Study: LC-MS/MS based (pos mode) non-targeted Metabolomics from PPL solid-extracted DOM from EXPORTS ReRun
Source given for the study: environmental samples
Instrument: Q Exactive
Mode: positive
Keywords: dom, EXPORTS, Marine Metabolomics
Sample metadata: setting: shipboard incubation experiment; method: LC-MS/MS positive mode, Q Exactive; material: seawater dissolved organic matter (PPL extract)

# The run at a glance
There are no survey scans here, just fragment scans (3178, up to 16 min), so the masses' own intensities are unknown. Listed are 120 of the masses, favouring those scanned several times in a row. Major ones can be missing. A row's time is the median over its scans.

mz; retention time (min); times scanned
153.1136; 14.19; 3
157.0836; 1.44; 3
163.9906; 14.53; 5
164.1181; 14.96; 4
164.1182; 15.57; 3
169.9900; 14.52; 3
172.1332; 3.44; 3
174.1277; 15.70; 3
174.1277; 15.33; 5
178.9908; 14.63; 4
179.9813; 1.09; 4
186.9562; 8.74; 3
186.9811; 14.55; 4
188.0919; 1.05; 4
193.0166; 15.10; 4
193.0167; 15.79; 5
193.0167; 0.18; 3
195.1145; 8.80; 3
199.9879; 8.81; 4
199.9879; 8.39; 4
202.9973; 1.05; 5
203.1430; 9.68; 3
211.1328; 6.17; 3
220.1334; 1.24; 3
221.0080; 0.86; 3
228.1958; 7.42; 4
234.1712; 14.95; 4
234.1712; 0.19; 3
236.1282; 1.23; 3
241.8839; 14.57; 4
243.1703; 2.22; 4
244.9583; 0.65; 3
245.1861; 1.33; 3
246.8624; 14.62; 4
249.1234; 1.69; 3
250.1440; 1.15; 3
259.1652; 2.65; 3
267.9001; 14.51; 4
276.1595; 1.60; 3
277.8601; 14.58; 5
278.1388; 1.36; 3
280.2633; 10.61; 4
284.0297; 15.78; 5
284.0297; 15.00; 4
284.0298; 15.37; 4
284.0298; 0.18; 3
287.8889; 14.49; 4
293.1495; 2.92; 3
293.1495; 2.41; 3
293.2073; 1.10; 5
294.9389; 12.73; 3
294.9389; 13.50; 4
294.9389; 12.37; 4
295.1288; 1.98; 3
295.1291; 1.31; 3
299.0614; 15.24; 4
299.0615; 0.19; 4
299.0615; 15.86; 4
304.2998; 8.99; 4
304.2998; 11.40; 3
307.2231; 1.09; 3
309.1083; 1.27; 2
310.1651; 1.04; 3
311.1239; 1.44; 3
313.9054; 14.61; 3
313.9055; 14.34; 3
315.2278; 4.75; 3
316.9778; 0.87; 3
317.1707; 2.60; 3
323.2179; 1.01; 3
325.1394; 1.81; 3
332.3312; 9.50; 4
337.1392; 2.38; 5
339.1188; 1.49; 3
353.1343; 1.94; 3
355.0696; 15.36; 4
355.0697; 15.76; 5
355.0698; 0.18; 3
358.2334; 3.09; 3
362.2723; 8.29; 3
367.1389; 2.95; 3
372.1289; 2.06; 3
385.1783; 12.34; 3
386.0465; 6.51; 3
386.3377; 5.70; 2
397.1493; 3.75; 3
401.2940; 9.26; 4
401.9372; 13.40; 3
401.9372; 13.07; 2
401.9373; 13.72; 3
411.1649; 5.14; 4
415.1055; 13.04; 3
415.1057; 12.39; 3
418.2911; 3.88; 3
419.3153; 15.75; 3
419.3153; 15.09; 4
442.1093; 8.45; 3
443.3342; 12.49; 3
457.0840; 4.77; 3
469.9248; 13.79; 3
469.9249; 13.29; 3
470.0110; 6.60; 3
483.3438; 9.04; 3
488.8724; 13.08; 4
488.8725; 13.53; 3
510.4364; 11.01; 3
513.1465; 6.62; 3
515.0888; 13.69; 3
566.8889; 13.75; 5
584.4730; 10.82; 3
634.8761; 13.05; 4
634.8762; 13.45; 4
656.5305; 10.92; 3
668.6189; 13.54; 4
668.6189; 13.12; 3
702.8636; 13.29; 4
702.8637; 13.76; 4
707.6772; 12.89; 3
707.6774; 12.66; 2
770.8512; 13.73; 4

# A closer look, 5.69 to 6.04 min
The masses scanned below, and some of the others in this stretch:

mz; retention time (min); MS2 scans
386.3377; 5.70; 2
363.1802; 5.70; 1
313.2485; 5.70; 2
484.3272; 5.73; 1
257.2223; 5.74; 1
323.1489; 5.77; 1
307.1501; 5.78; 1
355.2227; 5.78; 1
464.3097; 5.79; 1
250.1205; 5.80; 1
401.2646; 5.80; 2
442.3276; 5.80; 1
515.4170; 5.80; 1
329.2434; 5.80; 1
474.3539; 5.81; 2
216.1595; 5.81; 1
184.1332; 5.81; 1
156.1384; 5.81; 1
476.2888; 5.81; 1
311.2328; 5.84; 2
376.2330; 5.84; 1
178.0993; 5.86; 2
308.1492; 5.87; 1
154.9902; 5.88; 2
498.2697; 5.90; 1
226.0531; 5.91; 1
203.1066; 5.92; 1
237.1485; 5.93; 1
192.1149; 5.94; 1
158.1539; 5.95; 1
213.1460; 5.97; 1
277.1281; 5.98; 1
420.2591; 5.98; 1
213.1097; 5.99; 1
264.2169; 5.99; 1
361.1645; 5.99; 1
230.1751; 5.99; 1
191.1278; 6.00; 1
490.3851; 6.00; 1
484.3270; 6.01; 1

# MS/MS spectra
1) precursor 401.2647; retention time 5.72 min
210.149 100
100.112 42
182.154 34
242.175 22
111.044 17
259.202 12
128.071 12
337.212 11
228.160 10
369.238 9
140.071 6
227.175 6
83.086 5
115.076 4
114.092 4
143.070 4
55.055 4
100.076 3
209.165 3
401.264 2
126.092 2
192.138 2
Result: Likely formula C20H36N2O6 ([M+H]+, ion C20H37N2O6+). Class: Fatty Acyls.
Annotated peaks: 83.086 C6H11+ | 100.112 C6H14N+ | 111.044 C6H7O2+ | 115.076 C6H11O2+ | 128.071 C6H10NO2+ | 140.071 C7H10NO2+ | 182.154 C11H20NO+ | 210.149 C12H20NO2+ | 227.175 C12H23N2O2+ | 228.160 C12H22NO3+ | 242.175 C13H24NO3+ | 259.202 C13H27N2O3+ | 337.212 C18H29N2O4+ | 401.264 C20H37N2O6+ precursor
Candidates for C20H36N2O6 [M+H]+, with the chance of each: COC(=O)CCCCC(=O)NCCCCCCNC(=O)CCCCC(=O)OC: 0.24 | O=C(O)CCCCCC(=O)NCCCCCCNC(=O)CCCCCC(=O)O: 0.03 | something else: 0.73

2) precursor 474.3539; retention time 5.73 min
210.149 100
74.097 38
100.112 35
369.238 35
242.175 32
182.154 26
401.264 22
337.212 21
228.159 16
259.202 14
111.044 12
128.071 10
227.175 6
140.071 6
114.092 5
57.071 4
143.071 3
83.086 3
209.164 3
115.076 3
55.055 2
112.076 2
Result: Best ion formula, uncertain: C24H48N3O6+. This scan alone may not settle the call.
Annotated peaks: 74.097 C4H12N+ | 100.112 C6H14N+ | 111.044 C6H7O2+ | 114.092 C6H12NO+ | 128.071 C6H10NO2+ | 140.071 C7H10NO2+ | 182.154 C11H20NO+ | 210.149 C12H20NO2+ | 227.175 C12H23N2O2+ | 228.159 C12H22NO3+ | 242.175 C13H24NO3+ | 259.202 C13H27N2O3+

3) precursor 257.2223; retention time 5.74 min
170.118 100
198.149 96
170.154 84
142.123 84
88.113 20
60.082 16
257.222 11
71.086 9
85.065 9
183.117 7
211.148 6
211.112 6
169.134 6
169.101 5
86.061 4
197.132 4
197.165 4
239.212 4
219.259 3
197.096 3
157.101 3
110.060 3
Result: Likely formula C14H28N2O2 ([M+H]+, ion C14H29N2O2+).
Annotated peaks: 60.082 C3H10N+ | 71.086 C5H11+ | 85.065 C5H9O+ | 86.061 C4H8NO+ | 88.113 C5H14N+ | 142.123 C8H16NO+ | 169.134 C9H17N2O+ | 170.118 C9H16NO2+ | 170.154 C10H20NO+ | 198.149 C11H20NO2+ | 257.222 C14H29N2O2+ precursor

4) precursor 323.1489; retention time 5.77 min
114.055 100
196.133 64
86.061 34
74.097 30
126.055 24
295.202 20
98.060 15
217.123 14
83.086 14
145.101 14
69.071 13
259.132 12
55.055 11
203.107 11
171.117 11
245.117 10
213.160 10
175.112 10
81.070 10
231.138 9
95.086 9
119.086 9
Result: Best ion formula, uncertain: C17H23O6+. Much of the strong signal is not assigned to this ion.

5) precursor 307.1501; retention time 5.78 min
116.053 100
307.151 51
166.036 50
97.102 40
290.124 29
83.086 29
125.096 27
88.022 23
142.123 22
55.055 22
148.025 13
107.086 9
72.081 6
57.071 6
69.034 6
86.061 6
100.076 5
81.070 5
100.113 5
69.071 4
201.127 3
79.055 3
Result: Losses from the precursor: NH3 to 290.124. Fragments with one fitting formula: 142.123 C8H16NO+, 125.096 C8H13O+, 107.086 C8H11+, 100.076 C5H10NO+, 97.102 C7H13+, 86.061 C4H8NO+, 83.086 C6H11+, 72.081 C4H10N+.

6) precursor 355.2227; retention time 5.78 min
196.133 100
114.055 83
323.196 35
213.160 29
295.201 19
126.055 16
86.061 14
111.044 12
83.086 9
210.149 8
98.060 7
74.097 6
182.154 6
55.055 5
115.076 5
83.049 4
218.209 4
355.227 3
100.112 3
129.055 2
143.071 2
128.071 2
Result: Likely formula C18H30N2O5 ([M+H]+, ion C18H31N2O5+).
Annotated peaks: 55.055 C4H7+ | 74.097 C4H12N+ | 83.049 C5H7O+ | 83.086 C6H11+ | 86.061 C4H8NO+ | 98.060 C5H8NO+ | 111.044 C6H7O2+ | 114.055 C5H8NO2+ | 115.076 C6H11O2+ | 126.055 C6H8NO2+ | 182.154 C11H20NO+ | 196.133 C11H18NO2+ | 210.149 C12H20NO2+ | 213.160 C11H21N2O2+ | 355.227 C18H31N2O5+ precursor

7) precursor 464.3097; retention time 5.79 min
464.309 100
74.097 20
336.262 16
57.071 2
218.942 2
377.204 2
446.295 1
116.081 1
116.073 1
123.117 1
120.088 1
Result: Likely formula C23H43N3O5 ([M+Na]+, ion C23H43N3NaO5+). Another ion of the same compound would help confirm this.
Annotated peaks: 57.071 C4H9+ | 74.097 C4H12N+ | 116.081 C4H10N3O+ | 336.262 C17H35N3NaO2+ | 464.309 C23H43N3NaO5+ precursor

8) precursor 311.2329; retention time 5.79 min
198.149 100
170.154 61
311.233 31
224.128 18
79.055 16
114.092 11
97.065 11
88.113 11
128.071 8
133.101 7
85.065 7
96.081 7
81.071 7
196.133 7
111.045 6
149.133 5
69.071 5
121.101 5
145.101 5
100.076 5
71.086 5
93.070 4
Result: Composition C17H31N2O3+; not identified further.
Annotated peaks: 69.071 C5H9+ | 71.086 C5H11+ | 79.055 C6H7+ | 81.071 C6H9+ | 85.065 C5H9O+ | 88.113 C5H14N+ | 93.070 C7H9+ | 96.081 C6H10N+ | 97.065 C6H9O+ | 100.076 C5H10NO+ | 111.045 C6H7O2+ | 114.092 C6H12NO+ | 121.101 C9H13+ | 128.071 C6H10NO2+ | 133.101 C10H13+ | 145.101 C11H13+ | 149.133 C11H17+ | 170.154 C10H20NO+ | 196.133 C11H18NO2+ | 198.149 C11H20NO2+ | 224.128 C12H18NO3+ | 311.233 C17H31N2O3+ precursor

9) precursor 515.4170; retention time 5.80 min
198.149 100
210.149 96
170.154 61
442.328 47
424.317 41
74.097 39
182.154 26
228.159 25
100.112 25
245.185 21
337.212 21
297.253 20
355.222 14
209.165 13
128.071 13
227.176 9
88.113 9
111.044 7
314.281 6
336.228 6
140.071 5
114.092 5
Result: Tentative formulas, best first: C27H55N4O5+, score 0.29. Fragments with one fitting formula: 170.154 C10H20NO+, 128.071 C6H10NO2+, 111.044 C6H7O2+, 100.112 C6H14N+, 88.113 C5H14N+, 74.097 C4H12N+.

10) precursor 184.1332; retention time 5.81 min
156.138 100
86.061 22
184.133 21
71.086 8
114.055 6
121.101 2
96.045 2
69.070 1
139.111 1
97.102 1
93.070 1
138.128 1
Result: Composition C10H18NO2+; not identified further.
Annotated peaks: 71.086 C5H11+ | 86.061 C4H8NO+ | 114.055 C5H8NO2+ | 156.138 C9H18NO+ | 184.133 C10H18NO2+ precursor

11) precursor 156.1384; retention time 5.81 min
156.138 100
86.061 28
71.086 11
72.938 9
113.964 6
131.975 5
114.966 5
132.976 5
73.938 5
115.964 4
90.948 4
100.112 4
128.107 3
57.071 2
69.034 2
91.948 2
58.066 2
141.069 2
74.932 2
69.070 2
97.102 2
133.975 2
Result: Composition C9H18NO+; not identified further.
Annotated peaks: 57.071 C4H9+ | 58.066 C3H8N+ | 69.034 C4H5O+ | 69.070 C5H9+ | 71.086 C5H11+ | 86.061 C4H8NO+ | 97.102 C7H13+ | 100.112 C6H14N+ | 128.107 C7H14NO+ | 156.138 C9H18NO+ precursor

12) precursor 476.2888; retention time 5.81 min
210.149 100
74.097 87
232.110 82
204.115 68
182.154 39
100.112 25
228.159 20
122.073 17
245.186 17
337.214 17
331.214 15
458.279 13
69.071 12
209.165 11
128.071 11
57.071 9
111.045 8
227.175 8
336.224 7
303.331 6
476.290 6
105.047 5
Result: Losses from the precursor: H2O to 458.279. Fragments with one fitting formula: 128.071 C6H10NO2+, 111.045 C6H7O2+, 100.112 C6H14N+, 74.097 C4H12N+.

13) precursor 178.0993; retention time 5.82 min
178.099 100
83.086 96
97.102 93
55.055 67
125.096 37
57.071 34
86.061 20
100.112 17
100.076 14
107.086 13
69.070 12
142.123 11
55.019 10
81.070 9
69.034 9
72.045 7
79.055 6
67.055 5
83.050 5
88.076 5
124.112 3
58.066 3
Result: Likely formula C8H16ClNO ([M+H]+, ion C8H17ClNO+).
Annotated peaks: 55.019 C3H3O+ | 55.055 C4H7+ | 57.071 C4H9+ | 67.055 C5H7+ | 69.034 C4H5O+ | 69.070 C5H9+ | 72.045 C3H6NO+ | 79.055 C6H7+ | 81.070 C6H9+ | 83.050 C5H7O+ | 83.086 C6H11+ | 86.061 C4H8NO+ | 88.076 C4H10NO+ | 97.102 C7H13+ | 100.076 C5H10NO+ | 100.112 C6H14N+ | 142.123 C8H16NO+ | 178.099 C8H17ClNO+ precursor
Candidates for C8H16ClNO [M+H]+, with the chance of each: 8-chlorooctanamide, NC(=O)CCCCCCCCl: 0.34 | 3-chlorooctanamide, CCCCCC(Cl)CC(N)=O: 0.06 | something else: 0.60

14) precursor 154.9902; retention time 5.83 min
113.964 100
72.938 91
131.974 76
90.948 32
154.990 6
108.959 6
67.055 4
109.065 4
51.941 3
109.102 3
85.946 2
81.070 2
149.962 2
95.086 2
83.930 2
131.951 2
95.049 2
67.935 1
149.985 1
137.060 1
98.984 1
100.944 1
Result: Likely inorganic or metal-containing ion.

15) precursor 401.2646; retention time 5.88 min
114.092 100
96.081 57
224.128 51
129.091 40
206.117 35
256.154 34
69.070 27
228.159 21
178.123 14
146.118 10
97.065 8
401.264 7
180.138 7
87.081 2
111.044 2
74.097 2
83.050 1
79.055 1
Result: [M+H]+ of C20H36N2O6; best candidate, uncertain: COC(=O)CCCCCNC(=O)CCCCC(=O)NCCCCCC(=O)OC. Class: Fatty Acyls.
Annotated peaks: 69.070 C5H9+ | 96.081 C6H10N+ | 97.065 C6H9O+ | 114.092 C6H12NO+ | 129.091 C7H13O2+ | 146.118 C7H16NO2+ | 178.123 C11H16NO+ | 180.138 C11H18NO+ | 206.117 C12H16NO2+ | 224.128 C12H18NO3+ | 228.159 C12H22NO3+ | 256.154 C13H22NO4+ | 401.264 C20H37N2O6+ precursor
Candidates for C20H36N2O6 [M+H]+, with the chance of each: COC(=O)CCCCCNC(=O)CCCCC(=O)NCCCCCC(=O)OC: 0.63 | something else: 0.37

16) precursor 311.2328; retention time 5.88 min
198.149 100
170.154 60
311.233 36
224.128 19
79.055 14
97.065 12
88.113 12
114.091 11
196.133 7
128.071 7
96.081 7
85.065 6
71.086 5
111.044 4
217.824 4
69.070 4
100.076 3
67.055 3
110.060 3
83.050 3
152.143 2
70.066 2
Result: Composition C17H31N2O3+; not identified further.
Annotated peaks: 71.086 C5H11+ | 79.055 C6H7+ | 85.065 C5H9O+ | 88.113 C5H14N+ | 96.081 C6H10N+ | 97.065 C6H9O+ | 111.044 C6H7O2+ | 114.091 C6H12NO+ | 128.071 C6H10NO2+ | 170.154 C10H20NO+ | 196.133 C11H18NO2+ | 198.149 C11H20NO2+ | 224.128 C12H18NO3+ | 311.233 C17H31N2O3+ precursor

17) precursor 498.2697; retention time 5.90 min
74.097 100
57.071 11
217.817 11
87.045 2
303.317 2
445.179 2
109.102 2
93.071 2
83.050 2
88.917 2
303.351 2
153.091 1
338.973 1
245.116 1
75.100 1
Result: Tentative formulas, best first: C25H40NO9+, score 0.52. Fragments with one fitting formula: 74.097 C4H12N+.

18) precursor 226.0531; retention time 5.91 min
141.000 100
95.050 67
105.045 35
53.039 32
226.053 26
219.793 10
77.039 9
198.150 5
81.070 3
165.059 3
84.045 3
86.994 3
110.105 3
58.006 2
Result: Best ion formula, uncertain: C10H12NO3S+.
Annotated peaks: 53.039 C4H5+ | 77.039 C6H5+ | 95.050 C6H7O+ | 141.000 C6H5O2S+ | 226.053 C10H12NO3S+ precursor

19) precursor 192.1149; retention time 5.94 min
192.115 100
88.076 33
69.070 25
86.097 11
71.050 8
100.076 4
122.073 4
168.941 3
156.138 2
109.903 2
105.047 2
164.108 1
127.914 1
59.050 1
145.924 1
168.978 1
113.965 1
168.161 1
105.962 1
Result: Likely formula C9H18ClNO ([M+H]+, ion C9H19ClNO+).
Annotated peaks: 69.070 C5H9+ | 71.050 C4H7O+ | 86.097 C5H12N+ | 88.076 C4H10NO+ | 100.076 C5H10NO+ | 105.047 C5H10Cl+ | 122.073 C5H13ClN+ | 156.138 C9H18NO+ | 192.115 C9H19ClNO+ precursor
Candidates for C9H18ClNO [M+H]+, with the chance of each: N-(5-chloropentyl)butanamide, CCCC(=O)NCCCCCCl (in silico): 0.12 | something else: 0.88

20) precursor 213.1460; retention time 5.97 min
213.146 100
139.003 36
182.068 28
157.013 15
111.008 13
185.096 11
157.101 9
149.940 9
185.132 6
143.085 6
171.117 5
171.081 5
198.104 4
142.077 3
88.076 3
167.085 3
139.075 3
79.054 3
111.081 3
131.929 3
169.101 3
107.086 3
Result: Composition C10H22NaO3+; not identified further. Another ion of the same compound would help confirm this.

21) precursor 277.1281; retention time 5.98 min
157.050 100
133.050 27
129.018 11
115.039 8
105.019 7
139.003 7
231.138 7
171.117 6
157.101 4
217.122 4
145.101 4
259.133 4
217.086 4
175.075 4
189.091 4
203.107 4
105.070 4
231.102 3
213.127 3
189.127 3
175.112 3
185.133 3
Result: [M+H]+ of C12H20O7; best candidate, uncertain: Triethyl citrate, CCOC(=O)CC(O)(CC(=O)OCC)C(=O)OCC.
Annotated peaks: 105.019 C3H5O4+ | 115.039 C5H7O3+ | 129.018 C5H5O4+ | 133.050 C5H9O4+ | 145.101 C11H13+ | 157.050 C7H9O4+
Candidates for C12H20O7 [M+H]+, with the chance of each: Triethyl citrate, CCOC(=O)CC(O)(CC(=O)OCC)C(=O)OCC: 0.62 | something else: 0.38

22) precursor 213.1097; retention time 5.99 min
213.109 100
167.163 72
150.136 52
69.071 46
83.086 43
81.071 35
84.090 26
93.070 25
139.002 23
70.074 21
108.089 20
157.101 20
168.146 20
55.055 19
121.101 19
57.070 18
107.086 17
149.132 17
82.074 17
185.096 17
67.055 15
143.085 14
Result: Composition C9H18NaO4+; not identified further. Another ion of the same compound would help confirm this.

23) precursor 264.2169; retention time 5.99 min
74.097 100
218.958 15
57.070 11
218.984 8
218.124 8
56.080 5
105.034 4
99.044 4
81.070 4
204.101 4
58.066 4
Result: Best ion formula, uncertain: C13H30NO4+.
Annotated peaks: 57.070 C4H9+ | 58.066 C3H8N+ | 74.097 C4H12N+ | 81.070 C6H9+ | 99.044 C5H7O2+

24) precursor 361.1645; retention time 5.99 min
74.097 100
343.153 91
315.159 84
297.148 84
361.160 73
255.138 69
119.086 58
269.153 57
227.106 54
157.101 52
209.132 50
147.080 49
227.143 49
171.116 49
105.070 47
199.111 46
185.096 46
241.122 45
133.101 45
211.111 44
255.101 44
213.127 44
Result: Composition C20H25O6+; not identified further.

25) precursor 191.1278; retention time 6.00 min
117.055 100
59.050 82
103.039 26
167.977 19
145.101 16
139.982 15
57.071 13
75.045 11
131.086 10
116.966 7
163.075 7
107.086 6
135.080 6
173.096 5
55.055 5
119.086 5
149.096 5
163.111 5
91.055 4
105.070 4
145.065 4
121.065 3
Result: Likely formula C9H18O4 ([M+H]+, ion C9H19O4+).
Annotated peaks: 55.055 C4H7+ | 57.071 C4H9+ | 59.050 C3H7O+ | 75.045 C3H7O2+ | 91.055 C7H7+ | 103.039 C4H7O3+ | 107.086 C8H11+ | 117.055 C5H9O3+ | 119.086 C9H11+

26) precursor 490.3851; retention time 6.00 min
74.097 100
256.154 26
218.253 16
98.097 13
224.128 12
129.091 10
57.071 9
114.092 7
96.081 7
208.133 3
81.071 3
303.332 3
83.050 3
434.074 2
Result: Tentative formulas, best first: C25H52N3O6+, score 0.12. Fragments with one fitting formula: 129.091 C7H13O2+, 114.092 C6H12NO+, 98.097 C6H12N+, 96.081 C6H10N+, 74.097 C4H12N+.

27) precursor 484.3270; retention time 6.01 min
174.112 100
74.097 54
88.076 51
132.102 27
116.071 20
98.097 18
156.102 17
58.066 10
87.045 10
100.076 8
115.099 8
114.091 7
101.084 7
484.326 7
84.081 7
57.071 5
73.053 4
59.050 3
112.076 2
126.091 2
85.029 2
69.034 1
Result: Best ion formula, uncertain: C26H46NO7+. Class: Organooxygen compounds.
Annotated peaks: 57.071 C4H9+ | 58.066 C3H8N+ | 74.097 C4H12N+ | 84.081 C5H10N+ | 87.045 C4H7O2+ | 88.076 C4H10NO+ | 98.097 C6H12N+ | 100.076 C5H10NO+ | 114.091 C6H12NO+ | 116.071 C5H10NO2+ | 132.102 C6H14NO2+ | 156.102 C8H14NO2+ | 174.112 C8H16NO3+ | 484.326 C26H46NO7+ precursor

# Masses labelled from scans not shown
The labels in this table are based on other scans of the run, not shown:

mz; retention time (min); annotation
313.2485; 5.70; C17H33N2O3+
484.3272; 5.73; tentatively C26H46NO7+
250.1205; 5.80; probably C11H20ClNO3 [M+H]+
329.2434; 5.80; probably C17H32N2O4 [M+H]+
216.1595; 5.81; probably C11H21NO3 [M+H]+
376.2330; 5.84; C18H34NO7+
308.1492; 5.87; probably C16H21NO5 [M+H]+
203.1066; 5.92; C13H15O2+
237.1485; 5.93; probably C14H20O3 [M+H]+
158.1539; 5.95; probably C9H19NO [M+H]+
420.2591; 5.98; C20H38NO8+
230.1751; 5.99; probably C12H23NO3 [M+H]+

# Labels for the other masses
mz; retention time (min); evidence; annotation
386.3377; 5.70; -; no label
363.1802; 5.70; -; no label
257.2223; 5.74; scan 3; probably C14H28N2O2 [M+H]+
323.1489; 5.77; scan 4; tentatively C17H23O6+ (the spectrum may be mixed)
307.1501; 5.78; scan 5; no label
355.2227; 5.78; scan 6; probably C18H30N2O5 [M+H]+
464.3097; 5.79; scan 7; probably C23H43N3O5 [M+Na]+
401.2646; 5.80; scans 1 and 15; tentatively COC(=O)CCCCCNC(=O)CCCCC(=O)NCCCCCC(=O)OC, C20H36N2O6 [M+H]+, usually a lab contaminant
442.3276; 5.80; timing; probably [M+H]+ of the molecule that gives 464.3097 (C23H43N3O5)
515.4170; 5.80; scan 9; no label
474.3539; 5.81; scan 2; tentatively C24H48N3O6+
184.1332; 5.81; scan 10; C10H18NO2+
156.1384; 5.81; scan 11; C9H18NO+
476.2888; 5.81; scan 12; no label
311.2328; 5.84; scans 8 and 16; C17H31N2O3+
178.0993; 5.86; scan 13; probably C8H16ClNO [M+H]+
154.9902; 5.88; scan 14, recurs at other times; probably an inorganic or metal-containing ion (perhaps background, or a peak's tail)
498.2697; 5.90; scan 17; no label
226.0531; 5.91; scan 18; tentatively C10H12NO3S+
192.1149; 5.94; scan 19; probably C9H18ClNO [M+H]+
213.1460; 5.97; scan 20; probably C10H22NaO3+
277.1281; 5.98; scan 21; tentatively Triethyl citrate, C12H20O7 [M+H]+, usually a lab contaminant
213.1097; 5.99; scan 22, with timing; probably [M+Na]+ of the molecule that gives 191.1278 (C9H18O4)
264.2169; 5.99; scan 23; tentatively C13H30NO4+
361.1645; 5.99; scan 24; probably C20H25O6+
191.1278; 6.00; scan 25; probably C9H18O4 [M+H]+
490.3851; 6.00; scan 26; no label
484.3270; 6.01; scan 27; tentatively C26H46NO7+

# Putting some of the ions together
- At 5.79 min, 2 masses probably come from one molecule, C23H43N3O5: 464.3097 [M+Na]+ and 442.3276 [M+H]+.
- At 6.00 min, 2 masses probably come from one molecule, C9H18O4: 191.1278 [M+H]+ and 213.1097 [M+Na]+.